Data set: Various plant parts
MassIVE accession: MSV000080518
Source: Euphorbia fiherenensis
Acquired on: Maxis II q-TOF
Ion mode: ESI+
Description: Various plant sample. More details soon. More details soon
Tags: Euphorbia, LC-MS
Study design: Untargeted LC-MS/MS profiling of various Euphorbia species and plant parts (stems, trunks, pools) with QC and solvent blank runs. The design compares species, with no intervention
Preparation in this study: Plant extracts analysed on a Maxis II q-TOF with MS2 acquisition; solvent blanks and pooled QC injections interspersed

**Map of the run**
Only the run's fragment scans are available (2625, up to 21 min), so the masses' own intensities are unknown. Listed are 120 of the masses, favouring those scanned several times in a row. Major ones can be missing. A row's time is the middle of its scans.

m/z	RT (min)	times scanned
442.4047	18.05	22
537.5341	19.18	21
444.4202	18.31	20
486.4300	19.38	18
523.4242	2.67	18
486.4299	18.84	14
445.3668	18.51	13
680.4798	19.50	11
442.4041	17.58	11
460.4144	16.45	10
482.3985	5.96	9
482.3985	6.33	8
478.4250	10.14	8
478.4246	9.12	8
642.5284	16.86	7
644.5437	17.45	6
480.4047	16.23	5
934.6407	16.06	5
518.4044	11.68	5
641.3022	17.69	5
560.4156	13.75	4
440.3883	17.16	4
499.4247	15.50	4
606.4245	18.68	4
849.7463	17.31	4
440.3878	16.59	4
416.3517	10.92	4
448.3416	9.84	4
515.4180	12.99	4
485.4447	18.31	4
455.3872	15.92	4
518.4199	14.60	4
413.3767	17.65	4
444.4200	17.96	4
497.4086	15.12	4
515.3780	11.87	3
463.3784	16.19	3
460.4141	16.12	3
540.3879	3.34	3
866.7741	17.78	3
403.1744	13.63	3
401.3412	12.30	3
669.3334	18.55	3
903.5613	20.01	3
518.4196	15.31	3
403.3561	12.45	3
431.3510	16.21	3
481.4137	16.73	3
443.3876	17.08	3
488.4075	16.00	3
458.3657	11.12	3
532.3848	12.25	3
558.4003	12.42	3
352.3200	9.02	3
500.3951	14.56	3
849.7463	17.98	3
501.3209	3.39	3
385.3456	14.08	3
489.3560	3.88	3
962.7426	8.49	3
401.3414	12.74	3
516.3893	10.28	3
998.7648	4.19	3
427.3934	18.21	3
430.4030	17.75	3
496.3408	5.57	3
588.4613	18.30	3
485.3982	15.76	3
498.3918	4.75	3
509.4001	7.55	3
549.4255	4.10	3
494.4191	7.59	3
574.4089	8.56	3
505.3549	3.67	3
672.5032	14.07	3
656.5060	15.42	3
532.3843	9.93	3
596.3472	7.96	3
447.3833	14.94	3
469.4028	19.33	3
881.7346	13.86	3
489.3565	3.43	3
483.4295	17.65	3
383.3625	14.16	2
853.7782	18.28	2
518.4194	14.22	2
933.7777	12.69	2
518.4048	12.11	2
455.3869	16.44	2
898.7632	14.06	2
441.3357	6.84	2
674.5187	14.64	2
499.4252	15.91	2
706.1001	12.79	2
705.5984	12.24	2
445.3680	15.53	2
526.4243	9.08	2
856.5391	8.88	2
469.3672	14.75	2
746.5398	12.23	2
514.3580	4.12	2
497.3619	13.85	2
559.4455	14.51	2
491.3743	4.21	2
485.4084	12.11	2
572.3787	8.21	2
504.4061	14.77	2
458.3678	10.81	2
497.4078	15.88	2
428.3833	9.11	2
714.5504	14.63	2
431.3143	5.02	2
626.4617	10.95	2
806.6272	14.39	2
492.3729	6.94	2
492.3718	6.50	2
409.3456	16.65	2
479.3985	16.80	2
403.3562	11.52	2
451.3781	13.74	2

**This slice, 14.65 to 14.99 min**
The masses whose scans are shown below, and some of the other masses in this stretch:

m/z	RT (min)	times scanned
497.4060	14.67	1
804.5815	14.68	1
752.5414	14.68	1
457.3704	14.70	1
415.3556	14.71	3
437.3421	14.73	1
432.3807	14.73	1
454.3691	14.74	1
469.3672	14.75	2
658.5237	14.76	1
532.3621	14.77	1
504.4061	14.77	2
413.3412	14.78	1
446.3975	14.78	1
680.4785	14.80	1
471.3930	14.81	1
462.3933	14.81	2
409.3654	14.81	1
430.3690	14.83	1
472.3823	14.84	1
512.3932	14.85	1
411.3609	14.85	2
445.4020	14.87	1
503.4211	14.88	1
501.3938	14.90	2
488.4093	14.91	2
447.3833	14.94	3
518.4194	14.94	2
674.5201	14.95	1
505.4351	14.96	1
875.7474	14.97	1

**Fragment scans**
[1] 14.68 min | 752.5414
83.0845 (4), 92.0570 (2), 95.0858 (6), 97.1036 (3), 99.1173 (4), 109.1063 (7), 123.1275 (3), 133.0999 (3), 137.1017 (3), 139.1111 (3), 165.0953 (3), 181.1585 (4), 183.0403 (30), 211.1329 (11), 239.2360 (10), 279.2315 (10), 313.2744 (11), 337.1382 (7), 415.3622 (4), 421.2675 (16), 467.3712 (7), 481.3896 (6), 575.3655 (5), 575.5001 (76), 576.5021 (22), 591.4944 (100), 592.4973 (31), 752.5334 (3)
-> Formula candidates: C39H79NO10P+ 0.17.

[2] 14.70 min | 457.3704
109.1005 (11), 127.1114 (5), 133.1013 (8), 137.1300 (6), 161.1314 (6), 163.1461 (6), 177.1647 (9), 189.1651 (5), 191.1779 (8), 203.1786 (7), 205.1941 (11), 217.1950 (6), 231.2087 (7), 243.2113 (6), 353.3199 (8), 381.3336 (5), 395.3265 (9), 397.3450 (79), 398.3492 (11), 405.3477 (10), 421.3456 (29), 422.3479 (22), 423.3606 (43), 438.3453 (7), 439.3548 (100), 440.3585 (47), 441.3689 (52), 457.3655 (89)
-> Best ion formula, uncertain: C30H49O3+. This ion alone may not settle the call.
Peak assignments:
  m/z 457.3655 precursor
  m/z 439.3548 C30H47O2+ (H2O lost)
  m/z 421.3456 C30H45O+ (2 H2O lost)
  m/z 397.3450 C28H45O+ (C2H4O2 lost)
  m/z 395.3265 C28H43O+ (C2H6O2 lost)
  m/z 381.3336 C24H45O3+ (C6H4 lost)
  m/z 353.3199 C26H41+
  m/z 243.2113 C18H27+
  m/z 231.2087 C17H27+
  m/z 217.1950 C16H25+
  m/z 205.1941 C15H25+
  m/z 133.1013 C10H13+
  m/z 127.1114 C8H15O+
  m/z 109.1005 C8H13+

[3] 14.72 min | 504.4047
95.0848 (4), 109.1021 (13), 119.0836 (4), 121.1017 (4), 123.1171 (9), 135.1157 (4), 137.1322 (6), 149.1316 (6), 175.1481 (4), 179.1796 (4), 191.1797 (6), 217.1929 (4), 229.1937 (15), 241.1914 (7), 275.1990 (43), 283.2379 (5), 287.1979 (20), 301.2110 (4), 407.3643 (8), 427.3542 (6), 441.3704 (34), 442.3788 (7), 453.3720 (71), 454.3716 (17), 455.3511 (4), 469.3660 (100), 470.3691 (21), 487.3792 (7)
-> C31H54NO4+; most likely C31H50O4 as [M+NH4]+. No structure assigned.
Peak assignments:
  m/z 487.3792 C31H51O4+ (NH3 lost)
  m/z 469.3660 C31H49O3+ (H2O + NH3 lost)
  m/z 455.3511 C30H47O3+
  m/z 454.3716 C30H48NO2+
  m/z 441.3704 C30H49O2+ (CH5NO2 lost)
  m/z 427.3542 C29H47O2+ (C2H7NO2 lost)
  m/z 407.3643 C30H47+
  m/z 287.1979 C19H27O2+
  m/z 275.1990 C18H27O2+
  m/z 229.1937 C17H25+
  m/z 217.1929 C16H25+
  m/z 179.1796 C13H23+
  m/z 137.1322 C10H17+
  m/z 109.1021 C8H13+
  m/z 95.0848 C7H11+

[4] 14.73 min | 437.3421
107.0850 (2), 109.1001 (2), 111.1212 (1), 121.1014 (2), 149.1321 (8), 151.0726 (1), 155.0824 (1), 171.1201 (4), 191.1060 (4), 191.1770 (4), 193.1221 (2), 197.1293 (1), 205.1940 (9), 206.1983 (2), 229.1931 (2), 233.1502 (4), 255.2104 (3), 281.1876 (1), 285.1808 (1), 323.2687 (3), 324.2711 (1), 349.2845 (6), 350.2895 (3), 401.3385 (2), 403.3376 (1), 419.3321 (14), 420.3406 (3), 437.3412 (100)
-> Composition C28H46NaO2+; not identified further. This ion alone may not settle the call.
Peak assignments:
  m/z 437.3412 precursor
  m/z 419.3321 C28H44NaO+ (H2O lost)
  m/z 285.1808 C17H26NaO2+
  m/z 281.1876 C18H26NaO+
  m/z 233.1502 C13H22NaO2+
  m/z 193.1221 C12H17O2+
  m/z 151.0726 C7H12NaO2+
  m/z 107.0850 C8H11+

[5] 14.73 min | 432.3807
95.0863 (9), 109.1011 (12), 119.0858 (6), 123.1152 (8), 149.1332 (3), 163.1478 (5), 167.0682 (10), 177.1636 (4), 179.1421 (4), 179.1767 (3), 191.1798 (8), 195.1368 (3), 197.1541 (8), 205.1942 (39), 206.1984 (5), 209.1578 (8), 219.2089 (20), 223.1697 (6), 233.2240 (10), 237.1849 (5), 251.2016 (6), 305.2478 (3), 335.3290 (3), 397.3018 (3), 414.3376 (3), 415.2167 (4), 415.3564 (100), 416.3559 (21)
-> Composition C28H50NO2+; not identified further.
Peak assignments:
  m/z 416.3559 C27H46NO2+ (CH4 lost)
  m/z 415.3564 C28H47O2+ (NH3 lost)
  m/z 251.2016 C16H27O2+
  m/z 237.1849 C15H25O2+
  m/z 233.2240 C17H29+
  m/z 223.1697 C14H23O2+
  m/z 219.2089 C16H27+
  m/z 205.1942 C15H25+
  m/z 197.1541 C12H21O2+
  m/z 119.0858 C9H11+
  m/z 109.1011 C8H13+
  m/z 95.0863 C7H11+

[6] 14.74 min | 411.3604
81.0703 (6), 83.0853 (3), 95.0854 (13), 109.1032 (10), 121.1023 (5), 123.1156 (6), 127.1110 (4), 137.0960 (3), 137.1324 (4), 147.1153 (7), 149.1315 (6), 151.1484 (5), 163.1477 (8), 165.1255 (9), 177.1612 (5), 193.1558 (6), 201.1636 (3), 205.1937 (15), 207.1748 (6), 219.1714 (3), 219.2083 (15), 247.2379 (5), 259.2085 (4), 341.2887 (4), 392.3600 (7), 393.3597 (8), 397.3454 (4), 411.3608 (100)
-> Best ion formula, uncertain: C29H47O+.
Chance of each structure for C29H46O [M+H]+:
  CC1CCC2(C)CCC3(C)C(=CCC4C5(C)CCC(=O)C(C)C5CCC43C)C2C1C 15%
  CC(=CCC(C)C1CC1C)C1CCC2C3CC=C4CC(O)CCC4(C)C3CCC12C 5%
  CC1(C)CCC2CCC3(C)C(=CCC4C5(C)CCC(=O)C(C)(C)C5CCC43C)C2C1 3%
  none of these 77%
Peak assignments:
  m/z 411.3608 precursor
  m/z 397.3454 C28H45O+ (CH2 lost)
  m/z 219.2083 C16H27+
  m/z 219.1714 C15H23O+
  m/z 207.1748 C14H23O+
  m/z 205.1937 C15H25+
  m/z 201.1636 C15H21+
  m/z 165.1255 C11H17O+
  m/z 151.1484 C11H19+
  m/z 147.1153 C11H15+
  m/z 137.1324 C10H17+
  m/z 137.0960 C9H13O+
  m/z 127.1110 C8H15O+
  m/z 95.0854 C7H11+
  m/z 83.0853 C6H11+
  m/z 81.0703 C6H9+

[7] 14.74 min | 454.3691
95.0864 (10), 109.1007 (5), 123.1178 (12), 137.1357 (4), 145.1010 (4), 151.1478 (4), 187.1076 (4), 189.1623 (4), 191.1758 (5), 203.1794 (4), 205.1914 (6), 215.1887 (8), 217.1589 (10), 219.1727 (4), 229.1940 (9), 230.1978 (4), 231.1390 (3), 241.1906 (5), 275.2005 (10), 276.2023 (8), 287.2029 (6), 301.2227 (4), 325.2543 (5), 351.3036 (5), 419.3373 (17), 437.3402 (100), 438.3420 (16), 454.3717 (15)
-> Composition C28H49NNaO2+; not identified further. This ion alone may not settle the call.
Peak assignments:
  m/z 437.3402 C28H46NaO2+ (NH3 lost)
  m/z 287.2029 C19H27O2+
  m/z 217.1589 C15H21O+
  m/z 187.1076 C11H16NaO+
  m/z 145.1010 C11H13+
  m/z 109.1007 C8H13+
  m/z 95.0864 C7H11+

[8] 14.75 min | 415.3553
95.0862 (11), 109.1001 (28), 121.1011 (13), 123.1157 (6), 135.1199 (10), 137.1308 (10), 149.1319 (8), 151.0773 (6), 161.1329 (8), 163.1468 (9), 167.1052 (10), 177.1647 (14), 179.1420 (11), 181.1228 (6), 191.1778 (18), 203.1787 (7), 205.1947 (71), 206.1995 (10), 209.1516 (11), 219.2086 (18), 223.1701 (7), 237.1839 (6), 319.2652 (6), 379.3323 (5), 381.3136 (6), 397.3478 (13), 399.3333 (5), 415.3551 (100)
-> Composition C28H47O2+; not identified further.
Peak assignments:
  m/z 415.3551 precursor
  m/z 397.3478 C28H45O+ (H2O lost)
  m/z 381.3136 C27H41O+
  m/z 379.3323 C28H43+ (2 H2O lost)
  m/z 319.2652 C21H35O2+ (C7H12 lost)
  m/z 237.1839 C15H25O2+
  m/z 223.1701 C14H23O2+
  m/z 219.2086 C16H27+
  m/z 209.1516 C13H21O2+
  m/z 205.1947 C15H25+
  m/z 181.1228 C11H17O2+
  m/z 179.1420 C12H19O+
  m/z 167.1052 C10H15O2+
  m/z 137.1308 C10H17+
  m/z 109.1001 C8H13+
  m/z 95.0862 C7H11+

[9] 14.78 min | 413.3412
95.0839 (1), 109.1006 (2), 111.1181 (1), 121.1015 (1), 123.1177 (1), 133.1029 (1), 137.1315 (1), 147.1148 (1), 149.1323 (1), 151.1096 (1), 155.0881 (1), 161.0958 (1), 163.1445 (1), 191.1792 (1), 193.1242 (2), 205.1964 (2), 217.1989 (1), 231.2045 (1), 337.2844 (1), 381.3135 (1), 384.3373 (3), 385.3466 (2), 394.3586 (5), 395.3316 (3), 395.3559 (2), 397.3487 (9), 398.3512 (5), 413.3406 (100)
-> Best ion formula, uncertain: C28H45O2+.
Peak assignments:
  m/z 413.3406 precursor
  m/z 395.3316 C28H43O+ (H2O lost)
  m/z 385.3466 C27H45O+ (CO lost)
  m/z 381.3135 C27H41O+ (CH4O lost)
  m/z 337.2844 C25H37+ (C3H8O2 lost)
  m/z 205.1964 C15H25+
  m/z 193.1242 C12H17O2+
  m/z 161.0958 C11H13O+
  m/z 151.1096 C10H15O+
  m/z 147.1148 C11H15+
  m/z 137.1315 C10H17+
  m/z 111.1181 C8H15+
  m/z 109.1006 C8H13+
  m/z 95.0839 C7H11+

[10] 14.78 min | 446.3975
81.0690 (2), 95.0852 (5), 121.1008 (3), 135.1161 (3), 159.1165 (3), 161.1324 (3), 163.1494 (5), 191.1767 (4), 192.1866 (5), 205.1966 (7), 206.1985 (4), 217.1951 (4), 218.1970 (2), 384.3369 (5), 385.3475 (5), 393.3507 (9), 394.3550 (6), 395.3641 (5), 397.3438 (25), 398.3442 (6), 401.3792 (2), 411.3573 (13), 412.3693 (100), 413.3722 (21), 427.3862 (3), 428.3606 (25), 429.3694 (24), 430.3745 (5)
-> C29H52NO2+; most likely C29H48O2 as [M+NH4]+. No structure assigned.
Peak assignments:
  m/z 429.3694 C29H49O2+ (NH3 lost)
  m/z 411.3573 C29H47O+ (H2O + NH3 lost)
  m/z 397.3438 C28H45O+
  m/z 393.3507 C29H45+ (2 H2O + NH3 lost)
  m/z 385.3475 C27H45O+ (C2H7NO lost)
  m/z 205.1966 C15H25+
  m/z 95.0852 C7H11+

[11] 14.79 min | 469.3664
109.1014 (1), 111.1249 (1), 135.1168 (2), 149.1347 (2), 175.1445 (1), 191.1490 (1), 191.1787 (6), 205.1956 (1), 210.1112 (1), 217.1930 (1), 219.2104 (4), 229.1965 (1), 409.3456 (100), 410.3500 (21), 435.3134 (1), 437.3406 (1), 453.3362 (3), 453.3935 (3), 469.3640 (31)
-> C31H49O3+; most likely C31H48O3 as [M+H]+. No structure assigned.
Chance of each structure for C31H48O3 [M+H]+:
  CC(=O)OC1CCC2(C)C3CC(=O)C4=C(CCC5(C)CCC(C)C(C)C45)C3(C)CCC2C1(C)C 7%
  CC(=O)OC1CCC2(C)C(CCC3(C)C4CCC5(C)CC(=O)C(C(C)C)=C5C4CCC32)C1(C)C 6%
  Methyl oleanonate, COC(=O)C12CCC(C)(C)CC1C1=CCC3C4(C)CCC(=O)C(C)(C)C4CCC3(C)C1(C)CC2 6%
  none of these 81%
Peak assignments:
  m/z 469.3640 precursor
  m/z 409.3456 C29H45O+ (C2H4O2 lost)
  m/z 219.2104 C16H27+

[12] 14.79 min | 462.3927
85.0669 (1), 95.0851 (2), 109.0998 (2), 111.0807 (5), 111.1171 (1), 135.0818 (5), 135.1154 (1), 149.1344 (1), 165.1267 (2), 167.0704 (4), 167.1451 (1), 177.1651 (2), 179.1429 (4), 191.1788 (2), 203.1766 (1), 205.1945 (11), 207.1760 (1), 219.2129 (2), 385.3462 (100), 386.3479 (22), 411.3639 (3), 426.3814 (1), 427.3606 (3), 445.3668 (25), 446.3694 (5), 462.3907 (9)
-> C29H52NO3+; most likely C29H48O3 as [M+NH4]+. No structure assigned.
Peak assignments:
  m/z 462.3907 precursor
  m/z 445.3668 C29H49O3+ (NH3 lost)
  m/z 385.3462 C27H45O+ (C2H7NO2 lost)
  m/z 205.1945 C15H25+
  m/z 135.0818 C9H11O+
  m/z 111.0807 C7H11O+

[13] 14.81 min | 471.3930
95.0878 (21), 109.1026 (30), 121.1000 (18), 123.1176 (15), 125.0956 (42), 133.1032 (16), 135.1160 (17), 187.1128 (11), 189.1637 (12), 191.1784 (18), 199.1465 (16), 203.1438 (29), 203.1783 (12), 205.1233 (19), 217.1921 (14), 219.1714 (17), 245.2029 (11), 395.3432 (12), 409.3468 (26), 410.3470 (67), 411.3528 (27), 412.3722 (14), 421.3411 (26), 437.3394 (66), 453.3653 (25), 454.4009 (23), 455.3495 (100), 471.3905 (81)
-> Small ions: 109.1026 C8H13+.

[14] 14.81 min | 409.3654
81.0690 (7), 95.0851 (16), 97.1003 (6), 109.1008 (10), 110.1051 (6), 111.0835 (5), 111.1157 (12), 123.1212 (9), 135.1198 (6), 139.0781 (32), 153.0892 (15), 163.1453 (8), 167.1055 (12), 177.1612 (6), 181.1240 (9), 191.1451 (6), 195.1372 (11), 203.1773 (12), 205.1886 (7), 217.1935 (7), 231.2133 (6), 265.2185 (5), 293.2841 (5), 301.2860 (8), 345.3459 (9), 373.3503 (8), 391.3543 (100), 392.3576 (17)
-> Mass differences fit H2O to 391.3543. Small ions: 111.1157 C8H15+, 97.1003 C7H13+.

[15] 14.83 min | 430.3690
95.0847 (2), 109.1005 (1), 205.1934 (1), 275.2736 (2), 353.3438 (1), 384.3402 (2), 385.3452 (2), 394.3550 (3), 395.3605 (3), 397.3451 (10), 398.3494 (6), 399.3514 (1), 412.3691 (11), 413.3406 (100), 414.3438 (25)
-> Best ion formula, uncertain: C28H48NO2+. This ion alone may not settle the call.
Peak assignments:
  m/z 413.3406 C28H45O2+ (NH3 lost)

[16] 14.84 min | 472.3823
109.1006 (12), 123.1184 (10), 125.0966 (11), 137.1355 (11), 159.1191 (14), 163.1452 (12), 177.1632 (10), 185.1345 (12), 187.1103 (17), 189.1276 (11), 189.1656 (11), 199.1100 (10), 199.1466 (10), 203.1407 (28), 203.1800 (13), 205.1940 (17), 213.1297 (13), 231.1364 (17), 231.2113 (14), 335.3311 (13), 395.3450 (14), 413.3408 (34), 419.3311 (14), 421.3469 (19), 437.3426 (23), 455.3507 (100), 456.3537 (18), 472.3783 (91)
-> C30H50NO3+; most likely C30H46O3 as [M+NH4]+. No structure assigned. A better scan would help confirm this.
Chance of each structure for C30H46O3 [M+NH4]+:
  CC1C(=O)CC(=O)C2C3(C)CCC4(C)C5CC(C)(C)CCC5(C)CCC4(C)C3CCC12C=O 22%
  CC1C(=O)CC(=O)C2C1(C)CCC1C2(C)CCC2(C)C3CC(C)(C)CCC3(C)CCC12C=O 7%
  CC1C(=O)CCC2C3(C)CCC4(C)C5CC(C)(C)CCC5(C)CCC4(C)C3CC(=O)C12C=O 6%
  none of these 65%
Peak assignments:
  m/z 472.3783 precursor
  m/z 455.3507 C30H47O3+ (NH3 lost)
  m/z 437.3426 C30H45O2+ (H2O + NH3 lost)
  m/z 419.3311 C30H43O+ (2 H2O + NH3 lost)
  m/z 413.3408 C28H45O2+ (C2H5NO lost)
  m/z 335.3311 C23H43O+
  m/z 231.2113 C17H27+
  m/z 231.1364 C15H19O2+
  m/z 205.1940 C15H25+
  m/z 203.1407 C14H19O+
  m/z 199.1466 C15H19+
  m/z 199.1100 C14H15O+
  m/z 189.1276 C13H17O+
  m/z 187.1103 C13H15O+
  m/z 125.0966 C8H13O+
  m/z 109.1006 C8H13+

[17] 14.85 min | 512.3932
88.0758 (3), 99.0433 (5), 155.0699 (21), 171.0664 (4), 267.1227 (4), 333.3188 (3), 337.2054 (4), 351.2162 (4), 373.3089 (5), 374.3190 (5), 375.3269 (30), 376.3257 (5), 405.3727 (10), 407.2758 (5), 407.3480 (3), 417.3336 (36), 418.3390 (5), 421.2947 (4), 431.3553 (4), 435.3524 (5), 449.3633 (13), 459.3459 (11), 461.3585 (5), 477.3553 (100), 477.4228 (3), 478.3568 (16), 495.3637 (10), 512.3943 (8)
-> Best ion formula, uncertain: C29H54NO6+.
Peak assignments:
  m/z 512.3943 precursor
  m/z 495.3637 C29H51O6+ (NH3 lost)
  m/z 477.3553 C29H49O5+ (H2O + NH3 lost)
  m/z 459.3459 C29H47O4+ (2 H2O + NH3 lost)
  m/z 449.3633 C28H49O4+ (CH5NO2 lost)
  m/z 431.3553 C28H47O3+
  m/z 417.3336 C27H45O3+
  m/z 405.3727 C27H49O2+
  m/z 375.3269 C25H43O2+
  m/z 155.0699 C8H11O3+
  m/z 99.0433 C5H7O2+

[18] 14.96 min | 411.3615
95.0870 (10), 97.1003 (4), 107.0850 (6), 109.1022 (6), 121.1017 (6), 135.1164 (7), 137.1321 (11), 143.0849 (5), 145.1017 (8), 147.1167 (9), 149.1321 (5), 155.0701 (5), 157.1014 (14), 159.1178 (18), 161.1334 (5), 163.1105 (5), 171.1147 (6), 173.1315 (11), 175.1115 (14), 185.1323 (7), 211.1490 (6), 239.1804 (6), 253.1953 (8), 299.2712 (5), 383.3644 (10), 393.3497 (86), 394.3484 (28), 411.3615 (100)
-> Composition C29H47O+; not identified further. Class: Steroids and steroid derivatives.
Peak assignments:
  m/z 411.3615 precursor
  m/z 393.3497 C29H45+ (H2O lost)
  m/z 383.3644 C28H47+ (CO lost)
  m/z 299.2712 C22H35+
  m/z 253.1953 C19H25+
  m/z 239.1804 C18H23+
  m/z 211.1490 C16H19+
  m/z 185.1323 C14H17+
  m/z 175.1115 C12H15O+
  m/z 173.1315 C13H17+
  m/z 171.1147 C13H15+
  m/z 163.1105 C11H15O+
  m/z 159.1178 C12H15+
  m/z 157.1014 C12H13+
  m/z 147.1167 C11H15+
  m/z 145.1017 C11H13+
  m/z 143.0849 C11H11+
  m/z 137.1321 C10H17+
  m/z 109.1022 C8H13+
  m/z 107.0850 C8H11+
  m/z 97.1003 C7H13+
  m/z 95.0870 C7H11+

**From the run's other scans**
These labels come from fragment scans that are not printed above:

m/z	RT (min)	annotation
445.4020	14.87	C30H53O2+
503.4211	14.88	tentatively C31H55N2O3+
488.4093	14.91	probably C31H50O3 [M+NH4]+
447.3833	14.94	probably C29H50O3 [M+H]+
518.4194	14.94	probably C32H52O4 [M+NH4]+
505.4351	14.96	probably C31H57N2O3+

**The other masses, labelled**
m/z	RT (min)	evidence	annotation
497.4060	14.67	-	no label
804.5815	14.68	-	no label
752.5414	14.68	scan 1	no label
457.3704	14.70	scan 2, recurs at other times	tentatively C30H49O3+ (perhaps background, or a peak's tail)
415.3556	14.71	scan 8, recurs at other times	C28H47O2+ (perhaps background, or a peak's tail)
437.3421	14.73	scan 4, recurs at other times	probably C28H46NaO2+ (perhaps background, or a peak's tail)
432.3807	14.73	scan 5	C28H50NO2+
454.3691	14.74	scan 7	probably C28H49NNaO2+
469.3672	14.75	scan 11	probably C31H48O3 [M+H]+
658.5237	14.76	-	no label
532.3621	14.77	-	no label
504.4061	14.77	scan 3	probably C31H50O4 [M+NH4]+
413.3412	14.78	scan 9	tentatively C28H45O2+
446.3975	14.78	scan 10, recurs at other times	probably C29H48O2 [M+NH4]+ (perhaps background, or a peak's tail)
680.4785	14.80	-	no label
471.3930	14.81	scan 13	no label
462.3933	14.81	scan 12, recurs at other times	probably C29H48O3 [M+NH4]+ (perhaps background, or a peak's tail)
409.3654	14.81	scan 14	no label
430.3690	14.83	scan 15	tentatively C28H48NO2+
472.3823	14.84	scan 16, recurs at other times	probably C30H46O3 [M+NH4]+ (perhaps background, or a peak's tail)
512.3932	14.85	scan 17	tentatively C29H54NO6+
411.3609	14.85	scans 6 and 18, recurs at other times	tentatively C29H47O+ (perhaps background, or a peak's tail)
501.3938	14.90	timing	probably [M+H]+ of the molecule that gives 518.4194 (C32H52O4)
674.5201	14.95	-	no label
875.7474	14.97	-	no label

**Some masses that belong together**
- At 14.94 min, 2 masses probably come from one molecule, C32H52O4: 518.4194 [M+NH4]+ and 501.3938 [M+H]+.